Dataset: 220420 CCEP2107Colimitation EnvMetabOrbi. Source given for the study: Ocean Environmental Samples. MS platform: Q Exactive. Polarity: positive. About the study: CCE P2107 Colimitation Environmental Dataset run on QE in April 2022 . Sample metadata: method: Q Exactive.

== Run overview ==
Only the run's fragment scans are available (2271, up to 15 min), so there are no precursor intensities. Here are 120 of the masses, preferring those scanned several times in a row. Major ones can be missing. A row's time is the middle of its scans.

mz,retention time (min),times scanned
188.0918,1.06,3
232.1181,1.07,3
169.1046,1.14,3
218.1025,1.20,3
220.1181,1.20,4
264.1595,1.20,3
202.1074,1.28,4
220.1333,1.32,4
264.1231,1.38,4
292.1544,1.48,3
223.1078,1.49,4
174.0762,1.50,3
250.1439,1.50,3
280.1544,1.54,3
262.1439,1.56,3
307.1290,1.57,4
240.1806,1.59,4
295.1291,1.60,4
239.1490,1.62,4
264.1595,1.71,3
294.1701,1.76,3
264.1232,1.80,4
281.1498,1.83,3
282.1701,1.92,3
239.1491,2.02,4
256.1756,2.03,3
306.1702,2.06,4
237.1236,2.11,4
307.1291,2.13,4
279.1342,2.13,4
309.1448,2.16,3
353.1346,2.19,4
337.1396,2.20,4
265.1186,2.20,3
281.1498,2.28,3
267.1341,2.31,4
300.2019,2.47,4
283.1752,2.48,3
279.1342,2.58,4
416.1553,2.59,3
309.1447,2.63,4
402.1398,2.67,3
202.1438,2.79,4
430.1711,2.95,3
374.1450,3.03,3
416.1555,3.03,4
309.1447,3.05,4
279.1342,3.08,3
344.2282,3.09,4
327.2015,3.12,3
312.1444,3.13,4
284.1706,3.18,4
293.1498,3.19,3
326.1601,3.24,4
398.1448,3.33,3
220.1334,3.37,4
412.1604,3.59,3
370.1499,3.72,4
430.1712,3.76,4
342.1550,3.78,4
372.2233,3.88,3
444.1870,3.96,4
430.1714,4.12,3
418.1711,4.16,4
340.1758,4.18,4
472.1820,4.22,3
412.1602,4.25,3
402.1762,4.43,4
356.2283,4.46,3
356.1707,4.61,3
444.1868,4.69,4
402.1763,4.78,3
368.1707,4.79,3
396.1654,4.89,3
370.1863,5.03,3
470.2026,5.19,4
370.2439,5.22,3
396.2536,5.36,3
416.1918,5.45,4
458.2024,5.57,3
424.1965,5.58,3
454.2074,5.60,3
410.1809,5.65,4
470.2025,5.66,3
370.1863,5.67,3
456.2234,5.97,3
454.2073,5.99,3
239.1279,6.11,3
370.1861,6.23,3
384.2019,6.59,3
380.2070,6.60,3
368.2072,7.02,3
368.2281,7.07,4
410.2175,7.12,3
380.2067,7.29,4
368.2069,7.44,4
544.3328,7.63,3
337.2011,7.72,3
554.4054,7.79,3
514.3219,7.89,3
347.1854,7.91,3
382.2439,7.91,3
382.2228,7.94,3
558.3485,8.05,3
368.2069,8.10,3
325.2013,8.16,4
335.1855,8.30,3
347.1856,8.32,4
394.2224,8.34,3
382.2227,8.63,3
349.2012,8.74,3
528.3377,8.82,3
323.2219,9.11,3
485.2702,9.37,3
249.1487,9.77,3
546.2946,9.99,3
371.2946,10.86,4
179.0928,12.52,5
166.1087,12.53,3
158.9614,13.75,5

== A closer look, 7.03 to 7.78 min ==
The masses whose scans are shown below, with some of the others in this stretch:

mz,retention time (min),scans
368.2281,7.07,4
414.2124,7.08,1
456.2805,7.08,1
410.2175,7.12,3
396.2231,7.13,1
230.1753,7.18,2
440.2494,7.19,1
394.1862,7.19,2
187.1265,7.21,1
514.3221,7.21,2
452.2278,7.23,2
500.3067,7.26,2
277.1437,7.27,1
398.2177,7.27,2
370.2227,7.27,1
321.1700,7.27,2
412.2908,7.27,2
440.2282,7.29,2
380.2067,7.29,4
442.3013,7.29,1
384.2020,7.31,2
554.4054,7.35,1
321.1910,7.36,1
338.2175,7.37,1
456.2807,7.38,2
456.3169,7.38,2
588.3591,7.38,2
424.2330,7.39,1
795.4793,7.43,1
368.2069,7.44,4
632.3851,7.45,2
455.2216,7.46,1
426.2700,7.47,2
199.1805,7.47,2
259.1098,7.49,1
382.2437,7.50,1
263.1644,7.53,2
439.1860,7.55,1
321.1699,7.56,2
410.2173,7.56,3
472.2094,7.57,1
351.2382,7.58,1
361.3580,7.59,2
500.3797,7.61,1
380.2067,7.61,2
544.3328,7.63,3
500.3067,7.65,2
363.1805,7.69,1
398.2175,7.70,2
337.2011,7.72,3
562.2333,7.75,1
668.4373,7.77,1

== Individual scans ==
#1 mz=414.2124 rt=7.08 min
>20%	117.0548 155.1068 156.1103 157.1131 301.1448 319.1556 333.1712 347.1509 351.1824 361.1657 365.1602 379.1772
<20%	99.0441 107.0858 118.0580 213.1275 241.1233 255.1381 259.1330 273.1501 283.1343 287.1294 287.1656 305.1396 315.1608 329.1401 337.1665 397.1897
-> Tentative composition C20H32NO8+.

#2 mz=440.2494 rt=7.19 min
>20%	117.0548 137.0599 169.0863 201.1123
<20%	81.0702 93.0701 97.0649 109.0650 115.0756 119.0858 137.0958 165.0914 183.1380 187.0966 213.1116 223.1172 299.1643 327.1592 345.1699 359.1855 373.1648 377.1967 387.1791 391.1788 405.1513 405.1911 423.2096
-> Tentative composition C19H38NO10+.
Peak assignments:
223.1172 C9H19O6+
213.1116 C11H17O4+
201.1123 C10H17O4+
187.0966 C9H15O4+
169.0863 C9H13O3+
165.0914 C10H13O2+
137.0599 C8H9O2+
119.0858 C9H11+
117.0548 C5H9O3+
115.0756 C6H11O2+
109.0650 C7H9O+
81.0702 C6H9+

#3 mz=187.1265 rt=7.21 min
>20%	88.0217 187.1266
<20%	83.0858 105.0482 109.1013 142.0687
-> [M+H]+ of C9H18N2S, probably 3-cyclohexyl-1,1-dimethylthiourea, CN(C)C(=S)NC1CCCCC1.
Peak assignments:
187.1266 precursor
142.0687 C7H12NS+ loss of C2H7N
109.1013 C8H13+ loss of CH6N2S
88.0217 C3H6NS+ loss of C6H13N
83.0858 C6H11+ (piece *C1CCCCC1)
Ranked candidates for C9H18N2S [M+H]+:
0.75 3-cyclohexyl-1,1-dimethylthiourea, CN(C)C(=S)NC1CCCCC1
0.25 not listed

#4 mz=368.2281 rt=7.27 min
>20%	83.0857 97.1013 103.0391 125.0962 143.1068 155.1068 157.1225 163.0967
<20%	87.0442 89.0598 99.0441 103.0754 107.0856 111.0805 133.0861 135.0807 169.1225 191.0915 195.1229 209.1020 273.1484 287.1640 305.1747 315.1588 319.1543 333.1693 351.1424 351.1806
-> Ion C16H34NO8+, likely [M+NH4]+ of C16H30O8; structure open.
Peak assignments:
209.1020 C8H17O6+
195.1229 C8H19O5+
191.0915 C8H15O5+
169.1225 C10H17O2+
163.0967 C7H15O4+
157.1225 C9H17O2+
155.1068 C9H15O2+
143.1068 C8H15O2+
133.0861 C6H13O3+
125.0962 C8H13O+
111.0805 C7H11O+
107.0856 C8H11+
103.0754 C5H11O2+
103.0391 C4H7O3+
99.0441 C5H7O2+
97.1013 C7H13+
89.0598 C4H9O2+
87.0442 C4H7O2+
83.0857 C6H11+

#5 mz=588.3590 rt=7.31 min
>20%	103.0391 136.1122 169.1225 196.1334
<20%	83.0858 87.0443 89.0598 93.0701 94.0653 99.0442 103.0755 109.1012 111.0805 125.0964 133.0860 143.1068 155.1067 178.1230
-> Ion formula C26H54NO13+; adduct and structure open. A better scan would help confirm this.
Peak assignments:
196.1334 C11H18NO2+
169.1225 C10H17O2+
155.1067 C9H15O2+
143.1068 C8H15O2+
133.0860 C6H13O3+
111.0805 C7H11O+
103.0391 C4H7O3+
99.0442 C5H7O2+
89.0598 C4H9O2+
87.0443 C4H7O2+
83.0858 C6H11+

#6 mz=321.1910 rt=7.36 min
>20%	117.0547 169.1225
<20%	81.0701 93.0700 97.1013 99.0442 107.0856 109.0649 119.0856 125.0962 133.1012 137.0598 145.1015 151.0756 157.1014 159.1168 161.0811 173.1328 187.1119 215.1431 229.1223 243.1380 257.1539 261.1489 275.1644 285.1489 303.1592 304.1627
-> Ion C15H29O7+, likely [M+H]+ of C15H28O7; structure open.
Peak assignments:
187.1119 C13H15O+
173.1328 C13H17+
169.1225 C10H17O2+
161.0811 C7H13O4+
159.1168 C12H15+
157.1014 C12H13+
151.0756 C9H11O2+
145.1015 C11H13+
137.0598 C8H9O2+
133.1012 C10H13+
125.0962 C8H13O+
119.0856 C9H11+
117.0547 C5H9O3+
109.0649 C7H9O+
107.0856 C8H11+
99.0442 C5H7O2+
97.1013 C7H13+
93.0700 C7H9+
81.0701 C6H9+

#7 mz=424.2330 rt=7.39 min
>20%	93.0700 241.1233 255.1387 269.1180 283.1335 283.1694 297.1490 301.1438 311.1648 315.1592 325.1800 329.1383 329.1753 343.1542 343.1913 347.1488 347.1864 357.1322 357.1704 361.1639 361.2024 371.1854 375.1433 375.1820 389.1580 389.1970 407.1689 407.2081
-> Ion C22H34NO7+, likely [M+NH4]+ of C22H30O7; structure open.
Peak assignments:
389.1970 C22H29O6+ loss of H2O + NH3
371.1854 C22H27O5+ loss of 2 H2O + NH3
361.2024 C21H29O5+ loss of CH5NO2
361.1639 C20H25O6+
357.1704 C21H25O5+
347.1864 C20H27O5+ loss of C2H7NO2
347.1488 C19H23O6+
343.1913 C21H27O4+
343.1542 C20H23O5+
329.1753 C20H25O4+
329.1383 C19H21O5+
325.1800 C21H25O3+
315.1592 C19H23O4+
311.1648 C20H23O3+
297.1490 C19H21O3+
283.1694 C19H23O2+
93.0700 C7H9+

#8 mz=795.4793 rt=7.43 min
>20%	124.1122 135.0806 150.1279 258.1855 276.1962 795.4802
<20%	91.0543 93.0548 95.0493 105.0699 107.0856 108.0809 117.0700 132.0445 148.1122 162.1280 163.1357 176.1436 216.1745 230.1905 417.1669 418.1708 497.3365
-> Small ions: 162.1280 C11H16N+, 150.1279 C10H16N+, 148.1122 C10H14N+, 135.0806 C9H11O+, 124.1122 C8H14N+, 107.0856 C8H11+, 91.0543 C7H7+. Formula: undetermined. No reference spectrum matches.

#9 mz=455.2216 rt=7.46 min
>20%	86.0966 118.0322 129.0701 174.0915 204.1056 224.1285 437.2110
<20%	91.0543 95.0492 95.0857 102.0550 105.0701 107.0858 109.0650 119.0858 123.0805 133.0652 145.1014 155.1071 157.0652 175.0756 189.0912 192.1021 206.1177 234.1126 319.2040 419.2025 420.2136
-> Ion C22H35N2O6S+, likely [M+H]+ of C22H34N2O6S; structure open.
Peak assignments:
437.2110 C22H33N2O5S+ loss of H2O
234.1126 C13H16NO3+
224.1285 C12H18NO3+
206.1177 C12H16NO2+
204.1056 C9H18NO2S+
192.1021 C11H14NO2+
189.0912 C12H13O2+
175.0756 C11H11O2+
174.0915 C11H12NO+
157.0652 C11H9O+
155.1071 C9H15O2+
133.0652 C9H9O+
129.0701 C10H9+
123.0805 C8H11O+
119.0858 C9H11+
118.0322 C4H8NOS+
109.0650 C7H9O+
107.0858 C8H11+
105.0701 C8H9+
102.0550 C4H8NO2+
95.0857 C7H11+
95.0492 C6H7O+
91.0543 C7H7+
86.0966 C5H12N+

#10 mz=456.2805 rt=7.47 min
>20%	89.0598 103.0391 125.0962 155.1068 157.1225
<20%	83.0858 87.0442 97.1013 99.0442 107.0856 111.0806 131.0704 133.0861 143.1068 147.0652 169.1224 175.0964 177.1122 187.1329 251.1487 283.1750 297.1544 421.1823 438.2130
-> Ion C20H42NO10+, likely [M+NH4]+ of C20H38O10; structure open.
Peak assignments:
297.1544 C12H25O8+
283.1750 C12H27O7+
177.1122 C8H17O4+
169.1224 C10H17O2+
157.1225 C9H17O2+
155.1068 C9H15O2+
143.1068 C8H15O2+
133.0861 C6H13O3+
131.0704 C6H11O3+
125.0962 C8H13O+
111.0806 C7H11O+
103.0391 C4H7O3+
99.0442 C5H7O2+
97.1013 C7H13+
89.0598 C4H9O2+
87.0442 C4H7O2+
83.0858 C6H11+

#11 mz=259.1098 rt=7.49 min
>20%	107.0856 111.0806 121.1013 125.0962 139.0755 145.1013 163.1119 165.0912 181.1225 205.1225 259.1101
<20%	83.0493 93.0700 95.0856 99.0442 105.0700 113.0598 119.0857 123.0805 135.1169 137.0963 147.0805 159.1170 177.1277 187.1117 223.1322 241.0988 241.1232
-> Formula candidates: C12H20O4P+ 0.75; C13H20ClO3+ 0.19. The first would be C12H19O4P as [M+H]+. If C12H20O4P+: peaks explained: 241.0988 C12H18O3P+, 177.1277 C12H17O+, 163.1119 C11H15O+, 159.1170 C12H15+, 147.0805 C10H11O+, 145.1013 C11H13+, 137.0963 C9H13O+, 135.1169 C10H15+, 125.0962 C8H13O+, 123.0805 C8H11O+, 121.1013 C9H13+, 119.0857 C9H11+, 111.0806 C7H11O+, 107.0856 C8H11+, 105.0700 C8H9+, 95.0856 C7H11+, 93.0700 C7H9+, 83.0493 C5H7O+. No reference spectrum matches.

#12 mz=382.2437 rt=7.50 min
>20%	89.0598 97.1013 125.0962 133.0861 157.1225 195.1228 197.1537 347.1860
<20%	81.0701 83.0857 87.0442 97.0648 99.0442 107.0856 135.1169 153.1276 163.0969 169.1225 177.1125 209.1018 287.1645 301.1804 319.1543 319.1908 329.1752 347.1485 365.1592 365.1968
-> Ion C17H36NO8+, likely [M+NH4]+ of C17H32O8; structure open. A better scan would help confirm this.
Peak assignments:
209.1018 C8H17O6+
197.1537 C12H21O2+
195.1228 C8H19O5+
177.1125 C8H17O4+
169.1225 C10H17O2+
163.0969 C7H15O4+
157.1225 C9H17O2+
153.1276 C10H17O+
135.1169 C10H15+
133.0861 C6H13O3+
125.0962 C8H13O+
107.0856 C8H11+
99.0442 C5H7O2+
97.1013 C7H13+
97.0648 C6H9O+
89.0598 C4H9O2+
87.0442 C4H7O2+
83.0857 C6H11+
81.0701 C6H9+

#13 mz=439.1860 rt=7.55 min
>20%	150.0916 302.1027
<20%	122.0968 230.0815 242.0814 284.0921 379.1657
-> Tentative composition C24H27N2O6+.
Peak assignments:
379.1657 C22H23N2O4+ loss of C2H4O2
302.1027 C16H16NO5+
284.0921 C16H14NO4+
242.0814 C14H12NO3+
230.0815 C13H12NO3+
150.0916 C9H12NO+

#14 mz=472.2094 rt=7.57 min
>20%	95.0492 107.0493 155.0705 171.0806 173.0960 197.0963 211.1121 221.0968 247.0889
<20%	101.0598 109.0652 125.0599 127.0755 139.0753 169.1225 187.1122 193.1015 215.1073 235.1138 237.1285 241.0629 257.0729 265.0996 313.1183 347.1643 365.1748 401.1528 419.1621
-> Tentative composition C23H35ClNO7+.
Peak assignments:
419.1621 C23H28ClO5+ loss of 2 H2O + NH3
401.1528 C23H26ClO4+
365.1748 C20H28ClNO3+•
347.1643 C20H26ClNO2+•
265.0996 C15H18ClO2+
257.0729 C16H14ClO+
247.0889 C15H16ClO+
241.0629 C12H14ClO3+
237.1285 C17H17O+
221.0968 C16H13O+
215.1073 C14H15O2+
211.1121 C15H15O+
197.0963 C14H13O+
193.1015 C15H13+
187.1122 C13H15O+
173.0960 C12H13O+
171.0806 C12H11O+
169.1225 C10H17O2+
155.0705 C8H11O3+
139.0753 C8H11O2+
127.0755 C7H11O2+
125.0599 C7H9O2+
109.0652 C7H9O+
107.0493 C7H7O+
101.0598 C5H9O2+
95.0492 C6H7O+

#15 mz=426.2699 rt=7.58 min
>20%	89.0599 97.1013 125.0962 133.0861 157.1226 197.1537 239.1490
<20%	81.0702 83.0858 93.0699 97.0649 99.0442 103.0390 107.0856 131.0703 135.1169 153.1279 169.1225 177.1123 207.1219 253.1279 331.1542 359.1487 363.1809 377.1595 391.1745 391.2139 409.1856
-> Tentative composition C19H40NO9+.
Peak assignments:
253.1279 C10H21O7+
239.1490 C10H23O6+
207.1219 C9H19O5+
197.1537 C12H21O2+
177.1123 C8H17O4+
169.1225 C10H17O2+
157.1226 C9H17O2+
153.1279 C10H17O+
135.1169 C10H15+
133.0861 C6H13O3+
131.0703 C6H11O3+
125.0962 C8H13O+
107.0856 C8H11+
103.0390 C4H7O3+
99.0442 C5H7O2+
97.1013 C7H13+
97.0649 C6H9O+
93.0699 C7H9+
89.0599 C4H9O2+
83.0858 C6H11+
81.0702 C6H9+

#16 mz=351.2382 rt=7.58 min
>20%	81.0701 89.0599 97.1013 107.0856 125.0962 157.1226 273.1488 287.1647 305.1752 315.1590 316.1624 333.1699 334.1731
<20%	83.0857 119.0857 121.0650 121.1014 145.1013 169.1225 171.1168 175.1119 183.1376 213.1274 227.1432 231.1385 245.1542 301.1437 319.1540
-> Ion C17H35O7+, likely [M+H]+ of C17H34O7; structure open.
Peak assignments:
183.1376 C11H19O2+
175.1119 C12H15O+
171.1168 C13H15+
169.1225 C10H17O2+
157.1226 C9H17O2+
145.1013 C11H13+
125.0962 C8H13O+
121.1014 C9H13+
121.0650 C8H9O+
119.0857 C9H11+
107.0856 C8H11+
97.1013 C7H13+
89.0599 C4H9O2+
83.0857 C6H11+
81.0701 C6H9+

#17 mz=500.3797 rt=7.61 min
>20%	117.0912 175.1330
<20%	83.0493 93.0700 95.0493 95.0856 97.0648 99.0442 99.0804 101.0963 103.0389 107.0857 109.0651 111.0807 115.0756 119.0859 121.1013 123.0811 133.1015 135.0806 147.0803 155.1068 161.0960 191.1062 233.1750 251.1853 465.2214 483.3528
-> [M+NH4]+ of C24H50O9, probably PPG (8), CC(O)COC(C)COC(C)COC(C)COC(C)COC(C)COC(C)COC(C)CO. Likely class: Organooxygen compounds.
Peak assignments:
483.3528 C24H51O9+ loss of NH3
233.1750 C12H25O4+
175.1330 C9H19O3+
155.1068 C9H15O2+
121.1013 C9H13+
119.0859 C9H11+
117.0912 C6H13O2+
115.0756 C6H11O2+
109.0651 C7H9O+
101.0963 C6H13O+
99.0804 C6H11O+
99.0442 C5H7O2+
97.0648 C6H9O+
Ranked candidates for C24H50O9 [M+NH4]+:
0.72 PPG (8), CC(O)COC(C)COC(C)COC(C)COC(C)COC(C)COC(C)COC(C)CO
0.05 OCCCOCCCOCCCOCCCOCCCOCCCOCCCOCCCO
0.04 CC(O)COC(C)COC(C)COC(C)COCC(C)OCC(C)OCC(C)OCC(C)O
0.19 not listed

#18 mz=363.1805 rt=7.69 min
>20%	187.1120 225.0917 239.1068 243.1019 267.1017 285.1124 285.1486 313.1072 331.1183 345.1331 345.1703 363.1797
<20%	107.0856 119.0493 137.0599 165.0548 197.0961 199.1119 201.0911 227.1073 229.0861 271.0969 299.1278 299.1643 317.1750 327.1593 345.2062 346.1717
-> Ion C20H27O6+, likely [M+H]+ of C20H26O6; structure open.
Peak assignments:
363.1797 precursor
345.1703 C20H25O5+ loss of H2O
327.1593 C20H23O4+ loss of 2 H2O
317.1750 C19H25O4+ loss of CH2O2
299.1643 C19H23O3+ loss of CH2O2 + H2O
299.1278 C18H19O4+
285.1486 C18H21O3+ loss of C2H6O3
285.1124 C17H17O4+
267.1017 C17H15O3+
243.1019 C15H15O3+
229.0861 C14H13O3+
227.1073 C15H15O2+
201.0911 C13H13O2+
199.1119 C14H15O+
197.0961 C14H13O+
187.1120 C13H15O+
165.0548 C9H9O3+
137.0599 C8H9O2+
119.0493 C8H7O+
107.0856 C8H11+

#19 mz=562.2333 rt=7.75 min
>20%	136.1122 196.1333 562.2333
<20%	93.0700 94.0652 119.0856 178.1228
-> Small ions: 136.1122 C9H14N+, 94.0652 C6H8N+, 93.0700 C7H9+. Formula candidates: C21H40NO16+ 0.18; C34H32N3O5+ 0.10. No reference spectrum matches.

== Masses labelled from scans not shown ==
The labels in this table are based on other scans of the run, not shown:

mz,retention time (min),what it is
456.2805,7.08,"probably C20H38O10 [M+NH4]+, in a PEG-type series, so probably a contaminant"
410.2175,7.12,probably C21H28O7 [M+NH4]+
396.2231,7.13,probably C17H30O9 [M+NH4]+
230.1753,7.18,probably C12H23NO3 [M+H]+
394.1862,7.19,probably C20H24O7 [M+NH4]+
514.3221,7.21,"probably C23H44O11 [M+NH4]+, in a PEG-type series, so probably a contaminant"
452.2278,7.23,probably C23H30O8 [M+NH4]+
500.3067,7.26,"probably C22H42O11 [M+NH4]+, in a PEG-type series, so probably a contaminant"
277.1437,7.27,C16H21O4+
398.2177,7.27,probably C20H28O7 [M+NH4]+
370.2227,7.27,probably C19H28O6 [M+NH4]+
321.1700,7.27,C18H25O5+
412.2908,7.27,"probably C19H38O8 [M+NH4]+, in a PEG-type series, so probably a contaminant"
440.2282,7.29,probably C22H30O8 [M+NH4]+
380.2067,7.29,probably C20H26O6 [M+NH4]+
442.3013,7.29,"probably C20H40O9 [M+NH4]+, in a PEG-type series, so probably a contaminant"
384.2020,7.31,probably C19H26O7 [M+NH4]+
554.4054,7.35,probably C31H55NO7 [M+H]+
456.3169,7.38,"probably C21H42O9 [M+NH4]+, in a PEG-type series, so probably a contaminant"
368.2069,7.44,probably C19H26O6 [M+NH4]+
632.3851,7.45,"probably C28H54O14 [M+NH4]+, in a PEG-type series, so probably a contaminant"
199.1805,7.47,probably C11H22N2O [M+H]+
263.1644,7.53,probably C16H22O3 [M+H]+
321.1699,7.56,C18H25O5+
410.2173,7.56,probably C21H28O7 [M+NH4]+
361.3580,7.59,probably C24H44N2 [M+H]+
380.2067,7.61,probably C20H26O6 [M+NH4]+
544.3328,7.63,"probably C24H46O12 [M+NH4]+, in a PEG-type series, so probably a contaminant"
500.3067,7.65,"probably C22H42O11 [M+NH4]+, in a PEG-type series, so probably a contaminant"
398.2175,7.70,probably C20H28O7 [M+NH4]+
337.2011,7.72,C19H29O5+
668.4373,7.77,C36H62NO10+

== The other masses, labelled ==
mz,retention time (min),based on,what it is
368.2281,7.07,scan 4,"probably C16H30O8 [M+NH4]+, in a PEG-type series, so probably a contaminant"
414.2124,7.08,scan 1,tentatively C20H32NO8+
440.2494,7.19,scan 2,tentatively C19H38NO10+
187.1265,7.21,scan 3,"likely 3-cyclohexyl-1,1-dimethylthiourea, C9H18N2S [M+H]+"
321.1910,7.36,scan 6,probably C15H28O7 [M+H]+
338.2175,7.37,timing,probably [M+NH4]+ of the molecule that gives 321.1910 (C15H28O7)
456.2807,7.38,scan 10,"probably C20H38O10 [M+NH4]+, in a PEG-type series, so probably a contaminant"
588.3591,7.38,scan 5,"probably C26H54NO13+, in a PEG-type series, so probably a contaminant"
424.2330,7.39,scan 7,probably C22H30O7 [M+NH4]+
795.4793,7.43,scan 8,no label
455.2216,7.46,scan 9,probably C22H34N2O6S [M+H]+
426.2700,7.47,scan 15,"tentatively C19H40NO9+, in a PEG-type series, so probably a contaminant"
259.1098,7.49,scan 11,no label
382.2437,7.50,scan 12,"probably C17H32O8 [M+NH4]+, in a PEG-type series, so probably a contaminant"
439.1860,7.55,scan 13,tentatively C24H27N2O6+
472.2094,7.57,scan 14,tentatively C23H35ClNO7+
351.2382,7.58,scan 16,probably C17H34O7 [M+H]+
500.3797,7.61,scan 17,"likely PPG (8), C24H50O9 [M+NH4]+, usually a lab contaminant"
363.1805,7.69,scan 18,probably C20H26O6 [M+H]+
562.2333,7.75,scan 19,no label

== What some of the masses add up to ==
- At 7.36 min, 2 masses probably come from one molecule, C15H28O7: 321.1910 [M+H]+ and 338.2175 [M+NH4]+.